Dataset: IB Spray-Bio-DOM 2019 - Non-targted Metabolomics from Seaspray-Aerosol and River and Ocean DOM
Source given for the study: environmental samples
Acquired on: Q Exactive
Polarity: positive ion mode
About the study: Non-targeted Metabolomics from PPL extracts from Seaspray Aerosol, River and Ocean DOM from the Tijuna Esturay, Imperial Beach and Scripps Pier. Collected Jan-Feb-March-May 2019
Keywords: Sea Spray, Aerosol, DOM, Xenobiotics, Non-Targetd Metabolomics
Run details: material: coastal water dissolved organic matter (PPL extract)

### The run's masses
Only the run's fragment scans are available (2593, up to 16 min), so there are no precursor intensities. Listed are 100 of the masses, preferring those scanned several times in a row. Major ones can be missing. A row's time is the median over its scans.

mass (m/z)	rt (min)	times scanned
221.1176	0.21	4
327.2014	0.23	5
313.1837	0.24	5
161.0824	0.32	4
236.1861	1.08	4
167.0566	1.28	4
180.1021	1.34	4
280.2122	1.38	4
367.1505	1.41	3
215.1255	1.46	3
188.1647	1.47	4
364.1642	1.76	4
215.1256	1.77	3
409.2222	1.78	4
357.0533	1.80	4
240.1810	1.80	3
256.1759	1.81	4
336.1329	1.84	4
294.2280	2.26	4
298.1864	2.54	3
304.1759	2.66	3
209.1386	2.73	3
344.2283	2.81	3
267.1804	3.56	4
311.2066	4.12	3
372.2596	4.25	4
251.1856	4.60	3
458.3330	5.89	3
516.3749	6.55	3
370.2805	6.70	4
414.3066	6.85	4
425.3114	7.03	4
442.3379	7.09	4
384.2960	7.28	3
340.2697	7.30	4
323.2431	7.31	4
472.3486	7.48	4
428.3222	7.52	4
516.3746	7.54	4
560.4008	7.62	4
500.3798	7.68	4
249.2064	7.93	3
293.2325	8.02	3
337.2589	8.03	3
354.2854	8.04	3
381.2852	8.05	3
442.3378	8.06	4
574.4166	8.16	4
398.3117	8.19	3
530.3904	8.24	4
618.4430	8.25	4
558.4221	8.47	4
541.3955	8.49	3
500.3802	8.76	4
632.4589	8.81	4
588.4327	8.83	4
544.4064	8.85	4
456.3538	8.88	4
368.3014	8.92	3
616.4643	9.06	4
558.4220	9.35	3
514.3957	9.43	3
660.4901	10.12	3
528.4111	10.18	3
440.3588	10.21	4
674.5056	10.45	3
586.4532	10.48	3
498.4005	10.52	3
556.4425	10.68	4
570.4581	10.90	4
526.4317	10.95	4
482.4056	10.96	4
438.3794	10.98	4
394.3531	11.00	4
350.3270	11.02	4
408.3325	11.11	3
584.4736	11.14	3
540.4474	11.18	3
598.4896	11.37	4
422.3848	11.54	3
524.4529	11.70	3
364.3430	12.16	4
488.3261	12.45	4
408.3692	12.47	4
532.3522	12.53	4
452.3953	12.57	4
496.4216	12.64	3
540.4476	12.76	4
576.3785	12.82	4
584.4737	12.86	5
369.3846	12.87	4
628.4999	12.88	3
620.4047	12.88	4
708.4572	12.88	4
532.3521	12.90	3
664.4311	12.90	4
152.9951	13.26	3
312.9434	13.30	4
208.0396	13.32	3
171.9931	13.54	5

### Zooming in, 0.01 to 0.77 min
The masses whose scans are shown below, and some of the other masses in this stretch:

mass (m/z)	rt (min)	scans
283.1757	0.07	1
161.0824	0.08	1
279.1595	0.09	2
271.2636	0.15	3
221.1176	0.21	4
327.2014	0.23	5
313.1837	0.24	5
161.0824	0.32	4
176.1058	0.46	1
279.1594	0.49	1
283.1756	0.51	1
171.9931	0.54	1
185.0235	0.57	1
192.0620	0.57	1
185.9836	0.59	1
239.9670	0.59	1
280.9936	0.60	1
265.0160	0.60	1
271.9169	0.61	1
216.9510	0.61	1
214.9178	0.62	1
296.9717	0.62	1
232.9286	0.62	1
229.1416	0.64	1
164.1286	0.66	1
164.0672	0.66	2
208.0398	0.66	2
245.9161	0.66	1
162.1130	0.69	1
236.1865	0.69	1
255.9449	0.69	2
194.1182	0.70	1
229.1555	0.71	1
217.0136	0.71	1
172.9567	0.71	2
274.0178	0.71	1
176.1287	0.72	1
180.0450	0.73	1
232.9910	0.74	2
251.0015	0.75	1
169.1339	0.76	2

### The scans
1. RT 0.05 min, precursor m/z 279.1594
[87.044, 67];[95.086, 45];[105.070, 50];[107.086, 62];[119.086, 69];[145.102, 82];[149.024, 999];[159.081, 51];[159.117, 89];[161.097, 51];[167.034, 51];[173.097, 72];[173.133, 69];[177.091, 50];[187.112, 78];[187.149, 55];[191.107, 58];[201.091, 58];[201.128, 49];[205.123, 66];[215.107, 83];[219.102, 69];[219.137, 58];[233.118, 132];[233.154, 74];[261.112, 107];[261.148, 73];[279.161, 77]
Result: C16H23O4+; most likely C16H22O4 as [M+H]+. No structure assigned. Estimated probability 1.00.
Peak formulas, by exact mass: 87.044: C4H7O2+ | 95.086: C7H11+ | 105.070: C8H9+ | 107.086: C8H11+ | 119.086: C9H11+ | 145.102: C11H13+ | 149.024: C8H5O3+ | 159.081: C11H11O+ | 159.117: C12H15+ | 161.097: C11H13O+ | 167.034: C8H7O4+ | 173.097: C12H13O+ | 173.133: C13H17+ | 177.091: C11H13O2+ | 187.112: C13H15O+ (C3H8O3 lost) | 187.149: C14H19+ (C2H4O4 lost) | 191.107: C12H15O2+ (C4H8O2 lost) | 201.091: C13H13O2+ | 201.128: C14H17O+ (C2H6O3 lost) | 205.123: C13H17O2+ (C3H6O2 lost) | 215.107: C14H15O2+ | 219.102: C13H15O3+ (C3H8O lost) | 233.118: C14H17O3+ (C2H6O lost) | 233.154: C15H21O2+ (CH2O2 lost) | 279.161: C16H23O4+ (precursor)

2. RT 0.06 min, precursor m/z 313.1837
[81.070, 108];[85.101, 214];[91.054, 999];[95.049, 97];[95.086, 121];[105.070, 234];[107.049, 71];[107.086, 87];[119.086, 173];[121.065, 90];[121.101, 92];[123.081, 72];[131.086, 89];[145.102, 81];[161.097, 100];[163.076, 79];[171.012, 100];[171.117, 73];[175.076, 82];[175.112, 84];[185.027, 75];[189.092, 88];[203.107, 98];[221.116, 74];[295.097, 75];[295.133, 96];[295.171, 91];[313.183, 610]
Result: C17H29O3S+; most likely C17H28O3S as [M+H]+. No structure assigned. Estimated probability 0.98. Likely class: Benzene and substituted derivatives.
Peak formulas, by exact mass: 81.070: C6H9+ | 85.101: C6H13+ | 91.054: C7H7+ | 95.049: C6H7O+ | 95.086: C7H11+ | 105.070: C8H9+ | 107.049: C7H7O+ | 107.086: C8H11+ | 119.086: C9H11+ | 121.065: C8H9O+ | 121.101: C9H13+ | 123.081: C8H11O+ | 131.086: C10H11+ | 145.102: C11H13+ | 161.097: C11H13O+ | 163.076: C10H11O2+ | 171.012: C7H7O3S+ | 171.117: C13H15+ | 175.112: C12H15O+ | 185.027: C8H9O3S+ | 313.183: C17H29O3S+ (precursor)

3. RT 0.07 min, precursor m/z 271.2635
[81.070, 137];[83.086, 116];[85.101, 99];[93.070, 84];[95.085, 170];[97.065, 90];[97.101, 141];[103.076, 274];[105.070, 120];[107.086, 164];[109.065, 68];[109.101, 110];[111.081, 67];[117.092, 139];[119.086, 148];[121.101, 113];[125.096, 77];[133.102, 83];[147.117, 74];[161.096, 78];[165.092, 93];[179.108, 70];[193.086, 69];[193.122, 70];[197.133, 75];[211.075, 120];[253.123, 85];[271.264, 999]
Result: Likely Methyl hexadecanoate, CCCCCCCCCCCCCCCC(=O)OC or a close isomer (C17H34O2, [M+H]+). Estimated probability 0.80.
Structure candidates for C17H34O2 [M+H]+, most likely first: Methyl hexadecanoate, CCCCCCCCCCCCCCCC(=O)OC (45%) | other (55%)
Peak formulas, by exact mass: 81.070: C6H9+ | 83.086: C6H11+ | 85.101: C6H13+ | 93.070: C7H9+ | 95.085: C7H11+ | 97.065: C6H9O+ | 97.101: C7H13+ | 103.076: C5H11O2+ | 107.086: C8H11+ | 109.101: C8H13+ | 111.081: C7H11O+ | 117.092: C6H13O2+ | 121.101: C9H13+ | 125.096: C8H13O+ | 271.264: C17H35O2+ (precursor)

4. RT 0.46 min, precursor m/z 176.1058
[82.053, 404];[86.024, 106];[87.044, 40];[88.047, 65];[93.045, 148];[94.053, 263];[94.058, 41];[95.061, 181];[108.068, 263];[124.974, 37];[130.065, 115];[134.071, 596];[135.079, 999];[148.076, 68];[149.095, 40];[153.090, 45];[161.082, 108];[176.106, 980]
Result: Fragments with one fitting formula: 161.082 C8H9N4+, 148.076 C9H10NO+, 134.071 C7H8N3+, 130.065 C9H8N+.

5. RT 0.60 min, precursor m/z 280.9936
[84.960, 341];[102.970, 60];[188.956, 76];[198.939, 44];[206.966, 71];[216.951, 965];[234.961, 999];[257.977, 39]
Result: Likely inorganic or metal-containing ion. Estimated probability 0.80.

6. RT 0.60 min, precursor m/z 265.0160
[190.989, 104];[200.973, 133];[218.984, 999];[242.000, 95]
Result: Likely metal adduct ion. Estimated probability 0.66.

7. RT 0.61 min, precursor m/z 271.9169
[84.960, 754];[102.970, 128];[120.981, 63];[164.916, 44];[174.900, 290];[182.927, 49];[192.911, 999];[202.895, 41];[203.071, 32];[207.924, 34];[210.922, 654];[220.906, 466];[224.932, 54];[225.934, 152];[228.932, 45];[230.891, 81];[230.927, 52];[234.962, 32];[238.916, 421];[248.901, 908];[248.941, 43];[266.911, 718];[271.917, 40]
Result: Likely inorganic or metal-containing ion. Estimated probability 0.80.

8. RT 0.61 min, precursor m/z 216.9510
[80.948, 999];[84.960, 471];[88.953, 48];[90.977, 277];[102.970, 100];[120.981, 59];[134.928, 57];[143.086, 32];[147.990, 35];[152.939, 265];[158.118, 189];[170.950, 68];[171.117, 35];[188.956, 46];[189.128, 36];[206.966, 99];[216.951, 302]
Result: Likely inorganic or metal-containing ion. Estimated probability 0.80.

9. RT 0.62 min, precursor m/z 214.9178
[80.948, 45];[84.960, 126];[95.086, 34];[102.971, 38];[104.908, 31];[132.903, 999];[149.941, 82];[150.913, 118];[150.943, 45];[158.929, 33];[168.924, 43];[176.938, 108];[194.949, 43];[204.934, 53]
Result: Likely inorganic or metal-containing ion. Estimated probability 0.80.

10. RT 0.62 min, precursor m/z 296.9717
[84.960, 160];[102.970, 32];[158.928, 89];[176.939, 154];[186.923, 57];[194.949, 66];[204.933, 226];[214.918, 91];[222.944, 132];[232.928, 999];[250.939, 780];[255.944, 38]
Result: Likely inorganic or metal-containing ion. Estimated probability 0.80.

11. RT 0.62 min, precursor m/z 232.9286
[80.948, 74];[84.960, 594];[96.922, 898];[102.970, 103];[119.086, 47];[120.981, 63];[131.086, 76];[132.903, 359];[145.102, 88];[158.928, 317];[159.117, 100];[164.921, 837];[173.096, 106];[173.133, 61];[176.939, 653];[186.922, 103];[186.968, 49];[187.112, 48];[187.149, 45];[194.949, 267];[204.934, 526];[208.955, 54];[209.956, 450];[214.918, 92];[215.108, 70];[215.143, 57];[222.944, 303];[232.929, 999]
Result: Likely inorganic or metal-containing ion. Estimated probability 0.80.

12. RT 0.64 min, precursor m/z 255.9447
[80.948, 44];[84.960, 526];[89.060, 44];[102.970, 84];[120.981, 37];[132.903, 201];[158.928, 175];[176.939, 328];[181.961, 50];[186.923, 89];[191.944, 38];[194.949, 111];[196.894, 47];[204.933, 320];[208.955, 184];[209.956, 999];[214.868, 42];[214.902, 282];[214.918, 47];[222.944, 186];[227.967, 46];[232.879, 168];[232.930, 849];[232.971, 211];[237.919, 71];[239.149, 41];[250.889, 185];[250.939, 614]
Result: Likely inorganic or metal-containing ion. Estimated probability 0.80.

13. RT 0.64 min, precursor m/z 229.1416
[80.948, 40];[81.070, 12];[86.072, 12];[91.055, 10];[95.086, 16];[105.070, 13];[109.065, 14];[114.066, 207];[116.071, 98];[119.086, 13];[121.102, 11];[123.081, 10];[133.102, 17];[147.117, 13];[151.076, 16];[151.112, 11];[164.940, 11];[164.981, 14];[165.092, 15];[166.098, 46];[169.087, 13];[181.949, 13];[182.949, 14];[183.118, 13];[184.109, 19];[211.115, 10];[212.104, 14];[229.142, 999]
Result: Tentative composition C10H22NaO4+. Another ion of the same compound would help confirm this.

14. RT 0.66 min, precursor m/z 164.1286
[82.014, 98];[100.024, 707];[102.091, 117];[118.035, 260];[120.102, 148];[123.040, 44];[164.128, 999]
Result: Tentative composition C7H18NO3+.

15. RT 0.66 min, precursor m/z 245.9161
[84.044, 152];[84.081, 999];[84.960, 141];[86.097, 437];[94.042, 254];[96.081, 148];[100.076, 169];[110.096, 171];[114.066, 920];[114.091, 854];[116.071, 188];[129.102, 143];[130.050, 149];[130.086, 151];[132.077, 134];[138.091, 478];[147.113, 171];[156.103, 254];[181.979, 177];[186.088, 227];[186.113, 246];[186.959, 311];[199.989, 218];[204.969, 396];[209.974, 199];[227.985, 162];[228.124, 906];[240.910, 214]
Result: Unassigned.

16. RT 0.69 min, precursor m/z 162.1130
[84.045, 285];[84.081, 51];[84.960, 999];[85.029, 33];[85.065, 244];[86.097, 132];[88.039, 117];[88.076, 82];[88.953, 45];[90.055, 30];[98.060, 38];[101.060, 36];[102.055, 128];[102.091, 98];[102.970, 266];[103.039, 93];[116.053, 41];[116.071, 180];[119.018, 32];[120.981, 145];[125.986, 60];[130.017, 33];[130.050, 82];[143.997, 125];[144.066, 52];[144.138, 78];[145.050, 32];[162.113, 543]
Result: Tentative composition C7H16NO3+.

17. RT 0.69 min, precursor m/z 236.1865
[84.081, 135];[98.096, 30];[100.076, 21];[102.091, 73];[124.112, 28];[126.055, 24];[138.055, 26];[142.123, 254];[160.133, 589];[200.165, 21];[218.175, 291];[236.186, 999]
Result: C11H26NO4+; most likely C11H25NO4 as [M+H]+. No structure assigned. Estimated probability 0.98. Likely class: Organooxygen compounds.
Peak formulas, by exact mass: 84.081: C5H10N+ | 98.096: C6H12N+ | 102.091: C5H12NO+ | 124.112: C8H14N+ | 142.123: C8H16NO+ | 160.133: C8H18NO2+ (C3H8O2 lost) | 218.175: C11H24NO3+ (H2O lost) | 236.186: C11H26NO4+ (precursor)

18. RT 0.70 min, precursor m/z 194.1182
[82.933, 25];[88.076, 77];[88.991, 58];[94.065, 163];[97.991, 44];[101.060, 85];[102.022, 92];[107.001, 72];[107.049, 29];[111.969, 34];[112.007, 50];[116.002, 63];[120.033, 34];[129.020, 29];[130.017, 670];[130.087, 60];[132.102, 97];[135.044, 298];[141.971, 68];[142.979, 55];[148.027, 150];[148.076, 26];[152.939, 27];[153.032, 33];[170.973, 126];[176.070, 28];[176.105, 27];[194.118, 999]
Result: Tentative composition C11H16NO2+.

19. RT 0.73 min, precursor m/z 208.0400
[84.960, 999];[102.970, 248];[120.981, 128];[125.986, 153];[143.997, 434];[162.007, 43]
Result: Likely calcium adduct ion: CaC7H10N3O2+. Estimated probability 0.80.

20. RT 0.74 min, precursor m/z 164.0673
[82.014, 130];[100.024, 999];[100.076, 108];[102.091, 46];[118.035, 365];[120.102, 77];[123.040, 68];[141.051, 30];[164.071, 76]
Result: Likely magnesium adduct ion: MgC6H10N3O+. Estimated probability 0.56.

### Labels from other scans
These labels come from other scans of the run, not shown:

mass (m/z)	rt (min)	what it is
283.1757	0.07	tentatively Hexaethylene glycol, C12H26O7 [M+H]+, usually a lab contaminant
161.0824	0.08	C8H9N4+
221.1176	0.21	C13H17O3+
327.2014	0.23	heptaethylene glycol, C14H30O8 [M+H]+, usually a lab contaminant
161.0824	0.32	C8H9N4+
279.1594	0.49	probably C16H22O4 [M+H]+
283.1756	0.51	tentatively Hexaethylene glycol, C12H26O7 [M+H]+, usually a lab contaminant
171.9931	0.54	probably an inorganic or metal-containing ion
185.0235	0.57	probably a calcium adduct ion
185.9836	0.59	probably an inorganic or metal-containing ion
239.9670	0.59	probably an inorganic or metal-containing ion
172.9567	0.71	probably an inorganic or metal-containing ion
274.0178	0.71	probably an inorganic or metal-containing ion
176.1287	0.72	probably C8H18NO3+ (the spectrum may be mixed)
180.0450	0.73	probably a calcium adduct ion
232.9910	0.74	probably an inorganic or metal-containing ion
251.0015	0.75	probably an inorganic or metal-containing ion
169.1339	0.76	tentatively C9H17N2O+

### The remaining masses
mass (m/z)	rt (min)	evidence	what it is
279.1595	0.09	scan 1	probably C16H22O4 [M+H]+
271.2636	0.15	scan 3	likely Methyl hexadecanoate or an isomer, C17H34O2 [M+H]+
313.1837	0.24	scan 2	probably C17H28O3S [M+H]+
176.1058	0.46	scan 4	no label
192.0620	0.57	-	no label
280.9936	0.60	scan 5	probably an inorganic or metal-containing ion
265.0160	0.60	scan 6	probably a metal adduct ion
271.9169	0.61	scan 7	probably an inorganic or metal-containing ion
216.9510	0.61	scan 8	probably an inorganic or metal-containing ion
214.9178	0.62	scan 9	probably an inorganic or metal-containing ion
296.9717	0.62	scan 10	probably an inorganic or metal-containing ion
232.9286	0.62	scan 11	probably an inorganic or metal-containing ion
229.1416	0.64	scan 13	tentatively C10H22NaO4+
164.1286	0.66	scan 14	tentatively C7H18NO3+
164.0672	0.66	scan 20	probably a magnesium adduct ion
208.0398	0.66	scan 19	probably a calcium adduct ion
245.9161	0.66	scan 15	no label
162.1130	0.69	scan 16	tentatively C7H16NO3+
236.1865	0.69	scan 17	probably C11H25NO4 [M+H]+
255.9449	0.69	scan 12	probably an inorganic or metal-containing ion
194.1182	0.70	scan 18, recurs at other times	tentatively C11H16NO2+ (perhaps background, or a peak's tail)
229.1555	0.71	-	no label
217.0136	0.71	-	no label